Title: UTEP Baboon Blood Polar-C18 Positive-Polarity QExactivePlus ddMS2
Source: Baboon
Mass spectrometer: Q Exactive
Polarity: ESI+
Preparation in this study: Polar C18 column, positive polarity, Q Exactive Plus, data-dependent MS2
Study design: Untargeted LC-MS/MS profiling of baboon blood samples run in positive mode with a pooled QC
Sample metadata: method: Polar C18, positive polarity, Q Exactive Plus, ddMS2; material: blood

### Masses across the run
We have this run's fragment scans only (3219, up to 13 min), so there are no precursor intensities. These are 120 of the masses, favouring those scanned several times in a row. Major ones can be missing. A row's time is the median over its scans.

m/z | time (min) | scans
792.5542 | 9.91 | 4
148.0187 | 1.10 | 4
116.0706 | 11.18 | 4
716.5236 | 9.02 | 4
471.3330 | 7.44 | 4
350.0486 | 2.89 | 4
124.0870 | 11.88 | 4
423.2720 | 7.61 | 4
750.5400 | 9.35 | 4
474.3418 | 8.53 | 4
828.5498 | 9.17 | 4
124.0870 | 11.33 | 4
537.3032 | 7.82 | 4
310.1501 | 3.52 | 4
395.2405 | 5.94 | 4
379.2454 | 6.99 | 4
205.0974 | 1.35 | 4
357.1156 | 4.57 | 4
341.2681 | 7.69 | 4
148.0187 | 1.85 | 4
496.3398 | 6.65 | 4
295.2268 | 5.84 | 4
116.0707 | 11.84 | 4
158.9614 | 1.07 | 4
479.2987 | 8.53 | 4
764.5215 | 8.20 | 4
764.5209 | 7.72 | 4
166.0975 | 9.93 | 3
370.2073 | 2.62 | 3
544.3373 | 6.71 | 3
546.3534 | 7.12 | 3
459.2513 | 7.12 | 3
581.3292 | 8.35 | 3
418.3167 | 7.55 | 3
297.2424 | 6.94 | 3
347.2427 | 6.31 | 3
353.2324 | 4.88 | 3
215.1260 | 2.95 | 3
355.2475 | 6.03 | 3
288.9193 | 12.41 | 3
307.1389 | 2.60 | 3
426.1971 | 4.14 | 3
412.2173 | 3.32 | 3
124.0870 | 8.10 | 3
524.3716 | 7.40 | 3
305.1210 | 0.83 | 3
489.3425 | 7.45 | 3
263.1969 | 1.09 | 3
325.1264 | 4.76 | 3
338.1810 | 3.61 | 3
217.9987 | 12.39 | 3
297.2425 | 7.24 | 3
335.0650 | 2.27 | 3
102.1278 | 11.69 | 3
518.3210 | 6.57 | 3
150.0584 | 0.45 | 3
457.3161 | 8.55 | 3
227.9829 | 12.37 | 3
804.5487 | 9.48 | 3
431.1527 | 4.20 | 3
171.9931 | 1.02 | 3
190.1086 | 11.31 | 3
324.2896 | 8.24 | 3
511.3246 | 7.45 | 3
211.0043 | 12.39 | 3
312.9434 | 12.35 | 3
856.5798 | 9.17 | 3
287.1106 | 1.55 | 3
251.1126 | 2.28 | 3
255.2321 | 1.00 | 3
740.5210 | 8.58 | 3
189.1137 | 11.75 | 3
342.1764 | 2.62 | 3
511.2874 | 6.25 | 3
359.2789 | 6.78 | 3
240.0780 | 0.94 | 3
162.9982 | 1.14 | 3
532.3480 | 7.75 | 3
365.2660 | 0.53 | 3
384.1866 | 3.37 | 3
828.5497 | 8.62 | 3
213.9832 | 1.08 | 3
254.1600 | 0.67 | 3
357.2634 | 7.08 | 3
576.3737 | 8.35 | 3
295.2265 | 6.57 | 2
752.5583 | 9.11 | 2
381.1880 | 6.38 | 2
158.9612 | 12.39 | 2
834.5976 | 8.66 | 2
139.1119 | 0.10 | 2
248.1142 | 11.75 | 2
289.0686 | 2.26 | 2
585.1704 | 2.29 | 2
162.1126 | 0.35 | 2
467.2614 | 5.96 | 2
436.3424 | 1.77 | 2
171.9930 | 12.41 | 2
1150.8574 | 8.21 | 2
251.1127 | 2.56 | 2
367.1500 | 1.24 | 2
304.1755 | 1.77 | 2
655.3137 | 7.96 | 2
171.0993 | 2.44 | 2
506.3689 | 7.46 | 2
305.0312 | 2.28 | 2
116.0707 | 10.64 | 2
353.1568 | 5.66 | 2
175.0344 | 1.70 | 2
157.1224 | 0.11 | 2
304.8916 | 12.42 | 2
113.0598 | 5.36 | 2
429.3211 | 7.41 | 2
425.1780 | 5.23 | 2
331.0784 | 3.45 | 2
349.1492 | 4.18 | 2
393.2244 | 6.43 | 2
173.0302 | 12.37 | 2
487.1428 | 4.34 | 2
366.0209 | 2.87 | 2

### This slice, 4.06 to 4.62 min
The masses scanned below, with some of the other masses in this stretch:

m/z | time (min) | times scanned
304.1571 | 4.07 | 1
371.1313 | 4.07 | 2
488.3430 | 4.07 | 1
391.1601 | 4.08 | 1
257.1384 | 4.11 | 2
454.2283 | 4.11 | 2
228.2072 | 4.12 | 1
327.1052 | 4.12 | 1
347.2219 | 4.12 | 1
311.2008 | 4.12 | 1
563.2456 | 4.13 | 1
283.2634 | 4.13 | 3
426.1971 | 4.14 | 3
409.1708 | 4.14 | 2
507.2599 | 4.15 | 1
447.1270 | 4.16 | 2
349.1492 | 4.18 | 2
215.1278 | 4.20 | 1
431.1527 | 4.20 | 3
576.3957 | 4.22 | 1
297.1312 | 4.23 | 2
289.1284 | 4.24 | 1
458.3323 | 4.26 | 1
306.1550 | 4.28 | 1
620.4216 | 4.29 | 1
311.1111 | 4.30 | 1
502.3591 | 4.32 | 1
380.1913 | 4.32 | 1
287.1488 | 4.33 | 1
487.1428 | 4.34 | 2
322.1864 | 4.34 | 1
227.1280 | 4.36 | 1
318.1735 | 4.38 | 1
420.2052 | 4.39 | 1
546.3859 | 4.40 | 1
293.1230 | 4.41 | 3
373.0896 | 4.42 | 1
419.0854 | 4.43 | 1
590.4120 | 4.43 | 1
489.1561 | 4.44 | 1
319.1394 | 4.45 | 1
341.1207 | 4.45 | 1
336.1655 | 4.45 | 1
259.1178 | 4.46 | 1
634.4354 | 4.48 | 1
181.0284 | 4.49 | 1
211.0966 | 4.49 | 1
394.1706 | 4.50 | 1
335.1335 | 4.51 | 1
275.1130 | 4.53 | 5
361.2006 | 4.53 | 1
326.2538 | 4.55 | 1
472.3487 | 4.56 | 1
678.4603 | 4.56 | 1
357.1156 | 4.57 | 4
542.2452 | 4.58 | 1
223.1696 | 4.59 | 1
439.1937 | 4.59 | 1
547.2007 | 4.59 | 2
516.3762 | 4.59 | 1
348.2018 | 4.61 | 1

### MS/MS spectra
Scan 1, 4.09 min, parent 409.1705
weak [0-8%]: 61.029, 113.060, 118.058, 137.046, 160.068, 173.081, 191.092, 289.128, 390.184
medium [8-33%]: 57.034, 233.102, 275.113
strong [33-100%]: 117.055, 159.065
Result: Ion C17H29O11+, likely [M+H]+ of C17H28O11; structure open. Class: Glycerolipids.
Annotated peaks:
- 57.034 C3H5O+
- 61.029 C2H5O2+
- 113.060 C6H9O2+
- 117.055 C5H9O3+
- 159.065 C7H11O4+
- 173.081 C8H13O4+
- 233.102 C10H17O6+ (loss of C7H12O5)
- 275.113 C12H19O7+ (loss of C5H10O4)
Chance of each structure for C17H28O11 [M+H]+:
- CC(=O)OCC(COCC(CO)OC(C)=O)OCC(COC(C)=O)OC(C)=O: 11%
- CC(=O)OCC(COCC(CO)OCC(COC(C)=O)OC(C)=O)OC(C)=O: 7%
- CC(=O)OCC(COCC(O)COCC(COC(C)=O)OC(C)=O)OC(C)=O (in silico): 4%
- none of these: 78%

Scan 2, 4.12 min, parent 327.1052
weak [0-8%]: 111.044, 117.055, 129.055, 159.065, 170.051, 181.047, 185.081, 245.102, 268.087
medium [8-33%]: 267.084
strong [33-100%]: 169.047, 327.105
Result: Ion C13H20NaO8+, likely [M+Na]+ of C13H20O8; structure open. Class: Carboxylic acids and derivatives.
Annotated peaks:
- 159.065 C7H11O4+ (loss of C6H9NaO4)
- 169.047 C6H10NaO4+ (loss of C7H10O4)
- 181.047 C7H10NaO4+ (loss of C6H10O4)
- 245.102 C11H17O6+ (loss of C2H3NaO2)
- 267.084 C11H16NaO6+ (loss of C2H4O2)
- 327.105 C13H20NaO8+ (precursor)
Chance of each structure for C13H20O8 [M+Na]+:
- CC(=O)OCC(COC(=O)CCCCC(=O)O)OC(C)=O (in silico): 8%
- CC(=O)OCC(COC(C)=O)OC(=O)CCCCC(=O)O (in silico): 7%
- none of these: 85%

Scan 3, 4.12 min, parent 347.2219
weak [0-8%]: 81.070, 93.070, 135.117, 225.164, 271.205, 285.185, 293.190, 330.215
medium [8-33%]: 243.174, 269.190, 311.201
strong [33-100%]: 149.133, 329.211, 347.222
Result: Ion C21H31O4+, likely [M+H]+ of C21H30O4; structure open. Class: Steroids and steroid derivatives.
Annotated peaks:
- 81.070 C6H9+
- 93.070 C7H9+
- 135.117 C10H15+
- 149.133 C11H17+ (loss of C10H14O4)
- 225.164 C17H21+ (loss of C4H10O4)
- 243.174 C17H23O+ (loss of C4H8O3)
- 269.190 C19H25O+ (loss of C2H6O3)
- 271.205 C19H27O+ (loss of C2H4O3)
- 285.185 C19H25O2+ (loss of C2H6O2)
- 293.190 C21H25O+ (loss of 3 H2O)
- 311.201 C21H27O2+ (loss of 2 H2O)
- 329.211 C21H29O3+ (loss of H2O)
- 347.222 C21H31O4+ (precursor)
Chance of each structure:
- Tetrahydrocortisone, CC12CCC(O)CC1CCC1C2C(=O)CC2(C)C1CCC2(O)C(=O)CO as [M+H-H2O]+: 19%
- CC12CCCC=C1CCC1C2C(=O)CC2(C)C1CCC2(O)C(=O)CO as [M+H]+: 9%
- 21-hydroxy-5beta-pregnane-3,11,20-trione, CC12CC(=O)C3C(CCC4CC(=O)CCC43C)C1CCC2C(=O)CO as [M+H]+: 6%
- none of these: 66%

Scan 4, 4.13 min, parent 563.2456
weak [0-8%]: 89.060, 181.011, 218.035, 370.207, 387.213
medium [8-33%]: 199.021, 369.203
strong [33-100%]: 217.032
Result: Ion C27H40NaO11+, likely [M+Na]+ of C27H40O11; structure open.
Annotated peaks:
- 199.021 C6H8NaO6+
- 217.032 C6H10NaO7+
- 369.203 C21H30NaO4+ (loss of C6H10O7)

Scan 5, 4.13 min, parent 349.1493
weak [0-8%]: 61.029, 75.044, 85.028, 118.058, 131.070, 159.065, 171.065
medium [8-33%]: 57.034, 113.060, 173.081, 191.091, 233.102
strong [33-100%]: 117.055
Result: Ion formula probably C15H25O9+.
Annotated peaks:
- 57.034 C3H5O+
- 61.029 C2H5O2+
- 75.044 C3H7O2+
- 113.060 C6H9O2+
- 117.055 C5H9O3+
- 159.065 C7H11O4+ (loss of C8H14O5)
- 173.081 C8H13O4+ (loss of C7H12O5)
- 191.091 C8H15O5+ (loss of C7H10O4)
- 233.102 C10H17O6+ (loss of C5H8O3)

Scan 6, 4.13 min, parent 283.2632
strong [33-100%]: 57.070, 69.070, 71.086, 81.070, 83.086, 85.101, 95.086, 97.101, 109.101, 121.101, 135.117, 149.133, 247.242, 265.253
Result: Ion formula C18H35O2+; adduct and structure open.
Annotated peaks:
- 57.070 C4H9+
- 69.070 C5H9+
- 71.086 C5H11+
- 81.070 C6H9+
- 83.086 C6H11+
- 85.101 C6H13+ (loss of C12H22O2)
- 95.086 C7H11+ (loss of C11H24O2)
- 97.101 C7H13+ (loss of C11H22O2)
- 109.101 C8H13+ (loss of C10H22O2)
- 121.101 C9H13+
- 135.117 C10H15+
- 149.133 C11H17+
- 247.242 C18H31+ (loss of 2 H2O)
- 265.253 C18H33O+ (loss of H2O)

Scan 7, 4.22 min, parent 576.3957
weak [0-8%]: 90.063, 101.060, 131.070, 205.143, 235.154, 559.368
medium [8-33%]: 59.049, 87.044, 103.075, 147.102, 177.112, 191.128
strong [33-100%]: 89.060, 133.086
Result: Ion C26H58NO12+, likely [M+NH4]+ of C26H54O12; structure open. Class: Organooxygen compounds.
Annotated peaks:
- 59.049 C3H7O+
- 87.044 C4H7O2+
- 89.060 C4H9O2+
- 101.060 C5H9O2+
- 103.075 C5H11O2+
- 133.086 C6H13O3+
- 147.102 C7H15O3+
- 177.112 C8H17O4+
- 191.128 C9H19O4+
- 235.154 C11H23O5+
- 559.368 C26H55O12+ (loss of NH3)
Chance of each structure for C26H54O12 [M+NH4]+:
- COCCOCCOCCOCCOCCOCCOCCOCCOCCOCCOCCOC(C)C: 21%
- CCCOCCOCCOCCOCCOCCOCCOCCOCCOCCOCCOCCOC: 9%
- CCCOCCOCCOCCOCC(COCCOCCOCCOC)OCCOCCOCCOC: 4%
- none of these: 66%

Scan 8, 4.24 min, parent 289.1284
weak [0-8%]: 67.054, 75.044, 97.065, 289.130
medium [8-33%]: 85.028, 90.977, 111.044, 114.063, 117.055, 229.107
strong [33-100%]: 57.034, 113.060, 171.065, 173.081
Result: Ion formula probably C13H21O7+.
Annotated peaks:
- 57.034 C3H5O+
- 67.054 C5H7+
- 75.044 C3H7O2+
- 85.028 C4H5O2+
- 97.065 C6H9O+ (loss of C7H12O6)
- 111.044 C6H7O2+ (loss of C7H14O5)
- 113.060 C6H9O2+ (loss of C7H12O5)
- 117.055 C5H9O3+ (loss of C8H12O4)
- 171.065 C8H11O4+ (loss of C5H10O3)
- 173.081 C8H13O4+ (loss of C5H8O3)
- 229.107 C11H17O5+ (loss of C2H4O2)
- 289.130 C13H21O7+ (precursor)

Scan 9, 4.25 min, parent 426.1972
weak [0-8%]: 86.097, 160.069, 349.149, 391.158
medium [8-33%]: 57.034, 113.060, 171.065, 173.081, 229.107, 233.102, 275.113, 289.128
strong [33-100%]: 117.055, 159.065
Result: Appears at about the same time as scan 1, and the two masses fit one molecule, C17H28O11, as [M+H]+ there and [M+NH4]+ here. So this ion is probably C17H32NO11+.
Annotated peaks:
- 57.034 C3H5O+
- 113.060 C6H9O2+
- 117.055 C5H9O3+
- 159.065 C7H11O4+
- 171.065 C8H11O4+
- 173.081 C8H13O4+
- 229.107 C11H17O5+ (loss of C6H15NO6)
- 233.102 C10H17O6+ (loss of C7H15NO5)
- 275.113 C12H19O7+ (loss of C5H13NO4)
- 289.128 C13H21O7+ (loss of C4H11NO4)
- 349.149 C15H25O9+ (loss of C2H7NO2)
- 391.158 C17H27O10+ (loss of H2O + NH3)

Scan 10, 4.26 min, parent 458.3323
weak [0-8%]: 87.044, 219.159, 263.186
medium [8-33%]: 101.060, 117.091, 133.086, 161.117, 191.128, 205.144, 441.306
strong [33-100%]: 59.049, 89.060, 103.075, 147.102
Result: Ion C21H48NO9+, likely [M+NH4]+ of C21H44O9; structure open. Class: Organooxygen compounds.
Annotated peaks:
- 59.049 C3H7O+
- 87.044 C4H7O2+
- 89.060 C4H9O2+
- 101.060 C5H9O2+
- 103.075 C5H11O2+
- 117.091 C6H13O2+
- 133.086 C6H13O3+
- 147.102 C7H15O3+
- 161.117 C8H17O3+
- 191.128 C9H19O4+
- 205.144 C10H21O4+
- 219.159 C11H23O4+
- 441.306 C21H45O9+ (loss of NH3)
Chance of each structure for C21H44O9 [M+NH4]+:
- CCCCOCCOCCOCCOCCOCCOCCOCCOCCOC: 17%
- none of these: 83%

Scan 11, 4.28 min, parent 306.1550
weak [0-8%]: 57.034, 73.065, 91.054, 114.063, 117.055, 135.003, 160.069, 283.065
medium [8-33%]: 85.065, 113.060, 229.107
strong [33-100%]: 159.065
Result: Ion C13H24NO7+, likely [M+NH4]+ of C13H20O7; structure open. Class: Glycerolipids.
Annotated peaks:
- 57.034 C3H5O+
- 85.065 C5H9O+
- 113.060 C6H9O2+ (loss of C7H15NO5)
- 159.065 C7H11O4+ (loss of C6H13NO3)
- 229.107 C11H17O5+ (loss of C2H7NO2)
Chance of each structure for C13H20O7 [M+NH4]+:
- CC(=O)CCCC(=O)OC(COC(C)=O)COC(C)=O (in silico): 9%
- CC(=O)CCCC(=O)OCC(COC(C)=O)OC(C)=O (in silico): 7%
- none of these: 84%

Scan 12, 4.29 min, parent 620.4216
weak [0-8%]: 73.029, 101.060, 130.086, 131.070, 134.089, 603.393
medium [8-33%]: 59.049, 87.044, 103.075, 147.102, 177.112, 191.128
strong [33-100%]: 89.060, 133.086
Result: Ion C28H62NO13+, likely [M+NH4]+ of C28H58O13; structure open. Class: Organooxygen compounds.
Annotated peaks:
- 59.049 C3H7O+
- 87.044 C4H7O2+
- 89.060 C4H9O2+
- 101.060 C5H9O2+
- 103.075 C5H11O2+
- 133.086 C6H13O3+
- 147.102 C7H15O3+
- 177.112 C8H17O4+
- 191.128 C9H19O4+

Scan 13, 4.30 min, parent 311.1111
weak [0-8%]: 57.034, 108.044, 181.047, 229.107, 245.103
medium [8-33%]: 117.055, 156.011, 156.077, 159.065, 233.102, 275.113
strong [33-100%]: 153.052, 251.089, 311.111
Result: Appears at about the same time as scan 11, and the two masses fit one molecule, C13H20O7, as [M+NH4]+ there and [M+Na]+ here. So this ion is probably C13H20NaO7+.
Annotated peaks:
- 57.034 C3H5O+
- 117.055 C5H9O3+ (loss of C8H11NaO4)
- 153.052 C6H10NaO3+ (loss of C7H10O4)
- 159.065 C7H11O4+ (loss of C6H9NaO3)
- 181.047 C7H10NaO4+ (loss of C6H10O3)
- 229.107 C11H17O5+ (loss of C2H3NaO2)
- 233.102 C10H17O6+ (loss of C3H3NaO)
- 251.089 C11H16NaO5+ (loss of C2H4O2)
- 275.113 C12H19O7+ (loss of CHNa)
- 311.111 C13H20NaO7+ (precursor)

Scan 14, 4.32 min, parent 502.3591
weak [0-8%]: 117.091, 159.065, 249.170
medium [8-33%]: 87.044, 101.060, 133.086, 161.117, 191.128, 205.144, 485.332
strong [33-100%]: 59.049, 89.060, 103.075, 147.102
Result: Ion C23H52NO10+, likely [M+NH4]+ of C23H48O10; structure open. Class: Organooxygen compounds.
Annotated peaks:
- 59.049 C3H7O+
- 87.044 C4H7O2+
- 89.060 C4H9O2+
- 101.060 C5H9O2+
- 103.075 C5H11O2+
- 117.091 C6H13O2+
- 133.086 C6H13O3+
- 147.102 C7H15O3+
- 159.065 C7H11O4+
- 161.117 C8H17O3+
- 191.128 C9H19O4+
- 205.144 C10H21O4+
- 249.170 C12H25O5+
- 485.332 C23H49O10+ (loss of NH3)
Chance of each structure for C23H48O10 [M+NH4]+:
- CCCCOCCOCCOCCOCCOCCOCCOCCOCCOCCOC: 20%
- none of these: 80%

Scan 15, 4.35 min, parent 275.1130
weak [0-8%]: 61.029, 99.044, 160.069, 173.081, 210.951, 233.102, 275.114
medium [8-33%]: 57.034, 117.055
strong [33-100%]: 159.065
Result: Ion formula C12H19O7+; adduct and structure open. This ion alone may not settle the call.
Annotated peaks:
- 57.034 C3H5O+
- 117.055 C5H9O3+ (loss of C7H10O4)
- 159.065 C7H11O4+ (loss of C5H8O3)
- 233.102 C10H17O6+ (loss of C2H2O)
- 275.114 C12H19O7+ (precursor)

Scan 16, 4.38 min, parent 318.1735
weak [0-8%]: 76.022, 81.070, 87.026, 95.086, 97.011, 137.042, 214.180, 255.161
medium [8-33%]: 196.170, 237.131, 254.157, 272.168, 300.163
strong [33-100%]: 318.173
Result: Ion C15H28NO4S+, likely [M+H]+ of C15H27NO4S; structure open. Class: Carboxylic acids and derivatives.
Annotated peaks:
- 76.022 C2H6NS+
- 81.070 C6H9+
- 87.026 C4H7S+
- 95.086 C7H11+
- 97.011 C5H5S+
- 137.042 C8H9S+
- 196.170 C12H22NO+ (loss of C3H6O3S)
- 214.180 C12H24NO2+ (loss of C3H4O2S)
- 237.131 C14H21OS+
- 254.157 C14H24NOS+ (loss of CH2O2 + H2O)
- 272.168 C14H26NO2S+ (loss of CH2O2)
- 300.163 C15H26NO3S+ (loss of H2O)
- 318.173 C15H28NO4S+ (precursor)
Chance of each structure for C15H27NO4S [M+H]+:
- O=C(O)CCCCCCCCCCC1NC(C(=O)O)CS1 (in silico): 15%
- O=C(O)CCCCCCCCC=CCNC(CS)C(=O)O (in silico): 5%
- none of these: 80%

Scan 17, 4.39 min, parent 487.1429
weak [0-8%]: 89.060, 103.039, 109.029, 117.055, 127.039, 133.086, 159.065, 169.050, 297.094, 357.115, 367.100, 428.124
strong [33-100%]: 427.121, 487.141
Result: Ion C19H28NaO13+, likely [M+Na]+ of C19H28O13; structure open.
Annotated peaks:
- 89.060 C4H9O2+
- 103.039 C4H7O3+
- 109.029 C6H5O2+
- 117.055 C5H9O3+
- 127.039 C6H7O3+
- 133.086 C6H13O3+
- 159.065 C7H11O4+
- 169.050 C8H9O4+
- 297.094 C12H18NaO7+ (loss of C7H10O6)
- 357.115 C14H22NaO9+ (loss of C5H6O4)
- 367.100 C15H20NaO9+ (loss of C4H8O4)
- 427.121 C17H24NaO11+ (loss of C2H4O2)
- 487.141 C19H28NaO13+ (precursor)

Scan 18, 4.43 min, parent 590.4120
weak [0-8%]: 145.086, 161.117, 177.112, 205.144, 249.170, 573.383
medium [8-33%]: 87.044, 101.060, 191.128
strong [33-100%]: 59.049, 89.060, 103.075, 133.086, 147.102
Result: Ion C27H60NO12+, likely [M+NH4]+ of C27H56O12; structure open. Class: Organooxygen compounds.
Annotated peaks:
- 59.049 C3H7O+
- 87.044 C4H7O2+
- 89.060 C4H9O2+
- 101.060 C5H9O2+
- 103.075 C5H11O2+
- 133.086 C6H13O3+
- 147.102 C7H15O3+
- 161.117 C8H17O3+
- 177.112 C8H17O4+
- 191.128 C9H19O4+
- 205.144 C10H21O4+
- 573.383 C27H57O12+ (loss of NH3)

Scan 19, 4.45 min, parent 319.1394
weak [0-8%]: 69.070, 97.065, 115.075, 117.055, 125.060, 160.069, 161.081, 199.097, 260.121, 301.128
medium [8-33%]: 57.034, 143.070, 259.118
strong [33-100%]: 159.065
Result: Ion C14H23O8+, likely [M+H]+ of C14H22O8; structure open.
Annotated peaks:
- 57.034 C3H5O+
- 69.070 C5H9+
- 117.055 C5H9O3+
- 125.060 C7H9O2+ (loss of C7H14O6)
- 143.070 C7H11O3+ (loss of C7H12O5)
- 159.065 C7H11O4+ (loss of C7H12O4)
- 161.081 C7H13O4+ (loss of C7H10O4)
- 199.097 C10H15O4+ (loss of C4H8O4)
- 259.118 C12H19O6+ (loss of C2H4O2)
Chance of each structure for C14H22O8 [M+H]+:
- CC(=O)OCC(COC(C)=O)OC(=O)CCCCCC(=O)O (in silico): 8%
- CC(=O)OCC(COC(=O)CCCCCC(=O)O)OC(C)=O (in silico): 6%
- none of these: 86%

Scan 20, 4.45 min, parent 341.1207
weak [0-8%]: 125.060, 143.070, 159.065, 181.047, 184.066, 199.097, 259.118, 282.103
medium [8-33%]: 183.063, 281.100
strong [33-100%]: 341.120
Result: Appears at about the same time as scan 19, and the two masses fit one molecule, C14H22O8, as [M+H]+ there and [M+Na]+ here. So this ion is probably C14H22NaO8+.
Annotated peaks:
- 143.070 C7H11O3+ (loss of C7H11NaO5)
- 159.065 C7H11O4+ (loss of C7H11NaO4)
- 181.047 C7H10NaO4+ (loss of C7H12O4)
- 183.063 C7H12NaO4+ (loss of C7H10O4)
- 199.097 C10H15O4+ (loss of C4H7NaO4)
- 259.118 C12H19O6+ (loss of C2H3NaO2)
- 281.100 C12H18NaO6+ (loss of C2H4O2)
- 341.120 C14H22NaO8+ (precursor)
Chance of each structure for C14H22O8 [M+Na]+:
- CC(=O)OCC(COC(=O)CCCCCC(=O)O)OC(C)=O (in silico): 10%
- CC(=O)OCC(COC(C)=O)OC(=O)CCC(C)CC(=O)O: 7%
- CC(=O)OCC(COC(C)=O)OC(=O)CCCCCC(=O)O (in silico): 5%
- none of these: 78%

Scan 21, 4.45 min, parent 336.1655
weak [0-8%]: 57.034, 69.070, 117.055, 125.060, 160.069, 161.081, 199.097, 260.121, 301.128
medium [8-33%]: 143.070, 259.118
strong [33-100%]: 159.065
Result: Appears at about the same time as scan 19, and the two masses fit one molecule, C14H22O8, as [M+H]+ there and [M+NH4]+ here. That would make the ion C14H26NO8+.
Annotated peaks:
- 57.034 C3H5O+
- 117.055 C5H9O3+
- 125.060 C7H9O2+
- 143.070 C7H11O3+ (loss of C7H15NO5)
- 159.065 C7H11O4+ (loss of C7H15NO4)
- 199.097 C10H15O4+ (loss of C4H11NO4)
- 259.118 C12H19O6+ (loss of C2H7NO2)
Chance of each structure for C14H22O8 [M+NH4]+:
- CC(=O)OCC(COC(C)=O)OC(=O)CCC(C)CC(=O)O: 9%
- CC(=O)OCC(COC(C)=O)OC(=O)CCCCCC(=O)O (in silico): 8%
- CC(=O)OCC(COC(=O)CCCCCC(=O)O)OC(C)=O (in silico): 5%
- none of these: 78%

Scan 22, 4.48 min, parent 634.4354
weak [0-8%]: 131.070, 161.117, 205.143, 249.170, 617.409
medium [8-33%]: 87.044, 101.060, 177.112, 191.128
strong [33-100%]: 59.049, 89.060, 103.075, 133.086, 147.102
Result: Ion C29H64NO13+, likely [M+NH4]+ of C29H60O13; structure open. Class: Organooxygen compounds.
Annotated peaks:
- 59.049 C3H7O+
- 87.044 C4H7O2+
- 89.060 C4H9O2+
- 101.060 C5H9O2+
- 103.075 C5H11O2+
- 133.086 C6H13O3+
- 147.102 C7H15O3+
- 161.117 C8H17O3+
- 177.112 C8H17O4+
- 191.128 C9H19O4+
- 205.143 C10H21O4+

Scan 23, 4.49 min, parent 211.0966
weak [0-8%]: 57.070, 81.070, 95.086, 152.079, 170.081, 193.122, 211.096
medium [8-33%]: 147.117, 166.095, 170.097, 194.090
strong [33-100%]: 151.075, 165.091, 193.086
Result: Ion C11H15O4+, likely [M+H]+ of C11H14O4; structure open.
Annotated peaks:
- 57.070 C4H9+ (loss of C7H6O4)
- 81.070 C6H9+ (loss of C5H6O4)
- 95.086 C7H11+ (loss of C4H4O4)
- 151.075 C9H11O2+ (loss of C2H4O2)
- 165.091 C10H13O2+ (loss of CH2O2)
- 193.086 C11H13O3+ (loss of H2O)
- 211.096 C11H15O4+ (precursor)

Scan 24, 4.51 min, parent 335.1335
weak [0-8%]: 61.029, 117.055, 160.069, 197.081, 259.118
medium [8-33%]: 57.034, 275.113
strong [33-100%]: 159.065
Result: Ion formula C14H23O9+; adduct and structure open.
Annotated peaks:
- 57.034 C3H5O+
- 117.055 C5H9O3+
- 159.065 C7H11O4+ (loss of C7H12O5)
- 275.113 C12H19O7+ (loss of C2H4O2)

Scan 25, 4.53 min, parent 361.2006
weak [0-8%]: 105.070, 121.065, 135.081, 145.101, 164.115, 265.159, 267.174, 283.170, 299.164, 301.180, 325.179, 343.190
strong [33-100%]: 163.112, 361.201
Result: [M+H]+ of Cortisone (C21H28O5); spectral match. O=C1C=C2CCC3C(C(=O)CC4(C)C3CCC4(O)C(=O)CO)C2(C)CC1. Compound class: Lipids and lipid-like molecules / Steroids and steroid derivatives.
Annotated peaks:
- 105.070 C8H9+
- 121.065 C8H9O+
- 135.081 C9H11O+
- 145.101 C11H13+
- 163.112 C11H15O+ (loss of C10H14O4)
- 265.159 C19H21O+
- 267.174 C19H23O+ (loss of C2H6O4)
- 283.170 C19H23O2+ (loss of C2H6O3)
- 299.164 C19H23O3+ (loss of C2H6O2)
- 301.180 C19H25O3+ (piece *C1(O)CCC2C3CCC4=CC(=O)CCC4(C)C3C(=O)CC21C)
- 325.179 C21H25O3+ (loss of 2 H2O)
- 343.190 C21H27O4+ (loss of H2O)
- 361.201 C21H29O5+ (precursor)

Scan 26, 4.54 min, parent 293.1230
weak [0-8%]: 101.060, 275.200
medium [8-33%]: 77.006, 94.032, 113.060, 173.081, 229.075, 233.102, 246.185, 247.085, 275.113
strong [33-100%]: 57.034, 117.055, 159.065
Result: Ion C12H21O8+, likely [M+H]+ of C12H20O8; structure open. Class: Glycerolipids.
Annotated peaks:
- 57.034 C3H5O+
- 101.060 C5H9O2+ (loss of C7H12O6)
- 113.060 C6H9O2+ (loss of C6H12O6)
- 117.055 C5H9O3+ (loss of C7H12O5)
- 159.065 C7H11O4+ (loss of C5H10O4)
- 173.081 C8H13O4+ (loss of C4H8O4)
- 233.102 C10H17O6+ (loss of C2H4O2)
- 275.113 C12H19O7+ (loss of H2O)
Chance of each structure for C12H20O8 [M+H]+:
- [3-(2,3-diacetyloxypropoxy)-2-hydroxypropyl] acetate, CC(=O)OCC(O)COCC(COC(C)=O)OC(C)=O: 26%
- CC(=O)OCC(COCC(CO)OC(C)=O)OC(C)=O: 14%
- [2-(2,3-diacetyloxypropoxy)-3-hydroxypropyl] acetate, CC(=O)OCC(CO)OCC(COC(C)=O)OC(C)=O: 10%
- none of these: 50%

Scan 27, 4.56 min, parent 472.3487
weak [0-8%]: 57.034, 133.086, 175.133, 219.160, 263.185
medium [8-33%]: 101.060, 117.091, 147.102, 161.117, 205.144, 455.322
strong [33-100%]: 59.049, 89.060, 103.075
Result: Ion C22H50NO9+, likely [M+NH4]+ of C22H46O9; structure open. Class: Organooxygen compounds.
Annotated peaks:
- 57.034 C3H5O+
- 59.049 C3H7O+
- 89.060 C4H9O2+
- 101.060 C5H9O2+
- 103.075 C5H11O2+
- 117.091 C6H13O2+
- 133.086 C6H13O3+
- 147.102 C7H15O3+
- 161.117 C8H17O3+
- 175.133 C9H19O3+
- 205.144 C10H21O4+
- 219.160 C11H23O4+
- 455.322 C22H47O9+ (loss of NH3)

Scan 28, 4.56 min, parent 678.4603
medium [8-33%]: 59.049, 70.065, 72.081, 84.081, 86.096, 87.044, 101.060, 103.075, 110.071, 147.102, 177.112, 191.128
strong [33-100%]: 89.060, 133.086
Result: Ion C31H68NO14+, likely [M+NH4]+ of C31H64O14; structure open. Class: Organooxygen compounds.
Annotated peaks:
- 59.049 C3H7O+
- 87.044 C4H7O2+
- 89.060 C4H9O2+
- 101.060 C5H9O2+
- 103.075 C5H11O2+
- 133.086 C6H13O3+
- 147.102 C7H15O3+
- 177.112 C8H17O4+
- 191.128 C9H19O4+

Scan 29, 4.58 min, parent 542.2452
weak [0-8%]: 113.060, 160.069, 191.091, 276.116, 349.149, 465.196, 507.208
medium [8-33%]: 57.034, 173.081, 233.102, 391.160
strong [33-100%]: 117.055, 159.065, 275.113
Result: Ion C22H40NO14+, likely [M+NH4]+ of C22H36O14; structure open. Class: Glycerolipids.
Annotated peaks:
- 57.034 C3H5O+
- 113.060 C6H9O2+
- 117.055 C5H9O3+
- 159.065 C7H11O4+
- 173.081 C8H13O4+
- 191.091 C8H15O5+
- 233.102 C10H17O6+
- 275.113 C12H19O7+
- 349.149 C15H25O9+ (loss of C7H15NO5)
- 391.160 C17H27O10+ (loss of C5H13NO4)
- 465.196 C20H33O12+ (loss of C2H7NO2)
- 507.208 C22H35O13+ (loss of H2O + NH3)

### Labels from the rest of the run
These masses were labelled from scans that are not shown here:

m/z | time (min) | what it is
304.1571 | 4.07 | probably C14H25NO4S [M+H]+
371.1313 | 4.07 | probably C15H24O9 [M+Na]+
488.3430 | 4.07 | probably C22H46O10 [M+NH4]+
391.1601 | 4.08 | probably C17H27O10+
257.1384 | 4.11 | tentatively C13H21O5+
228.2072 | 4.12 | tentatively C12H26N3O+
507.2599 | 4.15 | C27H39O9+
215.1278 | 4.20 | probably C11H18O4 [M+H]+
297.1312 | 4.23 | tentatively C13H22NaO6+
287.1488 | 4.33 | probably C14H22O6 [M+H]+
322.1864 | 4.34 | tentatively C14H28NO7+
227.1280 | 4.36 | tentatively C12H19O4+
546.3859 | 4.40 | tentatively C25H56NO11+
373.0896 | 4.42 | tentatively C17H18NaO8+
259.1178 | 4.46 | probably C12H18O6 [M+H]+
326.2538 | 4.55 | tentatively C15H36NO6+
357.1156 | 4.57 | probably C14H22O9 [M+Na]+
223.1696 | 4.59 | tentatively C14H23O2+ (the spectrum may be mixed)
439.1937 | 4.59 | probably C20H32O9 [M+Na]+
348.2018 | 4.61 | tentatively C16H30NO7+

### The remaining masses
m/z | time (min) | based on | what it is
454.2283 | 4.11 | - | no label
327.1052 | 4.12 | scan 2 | probably C13H20O8 [M+Na]+
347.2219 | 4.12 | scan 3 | probably C21H30O4 [M+H]+
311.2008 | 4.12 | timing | probably [M+H-2H2O]+ of the molecule that gives 347.2219 (C21H30O4)
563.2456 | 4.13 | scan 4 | probably C27H40O11 [M+Na]+
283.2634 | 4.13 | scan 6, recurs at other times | C18H35O2+ (perhaps background, or a peak's tail)
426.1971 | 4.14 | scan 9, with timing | probably [M+NH4]+ of the molecule that gives 409.1708 (C17H28O11)
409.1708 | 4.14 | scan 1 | probably C17H28O11 [M+H]+
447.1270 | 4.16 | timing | probably [M+K]+ of the molecule that gives 409.1708 (C17H28O11)
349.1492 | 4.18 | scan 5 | tentatively C15H25O9+
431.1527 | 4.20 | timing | probably [M+Na]+ of the molecule that gives 409.1708 (C17H28O11)
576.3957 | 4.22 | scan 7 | probably C26H54O12 [M+NH4]+
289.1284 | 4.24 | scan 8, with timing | probably [M+H]+ of the molecule that gives 306.1550 (C13H20O7)
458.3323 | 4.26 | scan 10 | probably C21H44O9 [M+NH4]+
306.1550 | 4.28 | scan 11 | probably C13H20O7 [M+NH4]+
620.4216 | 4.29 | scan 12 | probably C28H58O13 [M+NH4]+
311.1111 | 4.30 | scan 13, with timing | probably [M+Na]+ of the molecule that gives 306.1550 (C13H20O7)
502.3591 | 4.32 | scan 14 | probably C23H48O10 [M+NH4]+
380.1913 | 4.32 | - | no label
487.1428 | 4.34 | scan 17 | probably C19H28O13 [M+Na]+
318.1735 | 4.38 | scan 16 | probably C15H27NO4S [M+H]+
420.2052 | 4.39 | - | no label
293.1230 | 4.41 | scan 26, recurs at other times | probably C12H20O8 [M+H]+ (perhaps background, or a peak's tail)
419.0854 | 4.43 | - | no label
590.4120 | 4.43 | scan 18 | probably C27H56O12 [M+NH4]+
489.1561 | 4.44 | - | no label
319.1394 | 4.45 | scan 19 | probably C14H22O8 [M+H]+
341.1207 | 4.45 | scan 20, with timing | probably [M+Na]+ of the molecule that gives 319.1394 (C14H22O8)
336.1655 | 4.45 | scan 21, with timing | probably [M+NH4]+ of the molecule that gives 319.1394 (C14H22O8)
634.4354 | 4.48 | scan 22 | probably C29H60O13 [M+NH4]+
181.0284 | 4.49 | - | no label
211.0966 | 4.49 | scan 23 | probably C11H14O4 [M+H]+
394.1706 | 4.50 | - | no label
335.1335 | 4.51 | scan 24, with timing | probably [M+H]+ of the molecule that gives 357.1156 (C14H22O9)
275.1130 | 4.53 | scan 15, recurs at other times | probably C12H19O7+ (perhaps background, or a peak's tail)
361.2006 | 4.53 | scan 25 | putatively Cortisone, C21H28O5 [M+H]+
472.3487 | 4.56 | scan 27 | probably C22H46O9 [M+NH4]+
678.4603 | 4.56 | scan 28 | probably C31H64O14 [M+NH4]+
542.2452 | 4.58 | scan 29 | probably C22H36O14 [M+NH4]+
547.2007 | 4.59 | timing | probably [M+Na]+ of the molecule that gives 542.2452 (C22H36O14)
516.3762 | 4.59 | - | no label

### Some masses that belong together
- At 4.12 min, 2 masses probably come from one molecule, C21H30O4: 347.2219 [M+H]+ and 311.2008 [M+H-2H2O]+.
- At 4.14 min, 4 masses probably come from one molecule, C17H28O11: 409.1708 [M+H]+, 431.1527 [M+Na]+, 426.1971 [M+NH4]+ and 447.1270 [M+K]+.
- At 4.28 min, 3 masses probably come from one molecule, C13H20O7: 306.1550 [M+NH4]+, 289.1284 [M+H]+ and 311.1111 [M+Na]+.
- At 4.45 min, 3 masses probably come from one molecule, C14H22O8: 319.1394 [M+H]+, 341.1207 [M+Na]+ and 336.1655 [M+NH4]+.
- At 4.57 min, 2 masses probably come from one molecule, C14H22O9: 357.1156 [M+Na]+ and 335.1335 [M+H]+.
- At 4.58 min, 2 masses probably come from one molecule, C22H36O14: 542.2452 [M+NH4]+ and 547.2007 [M+Na]+.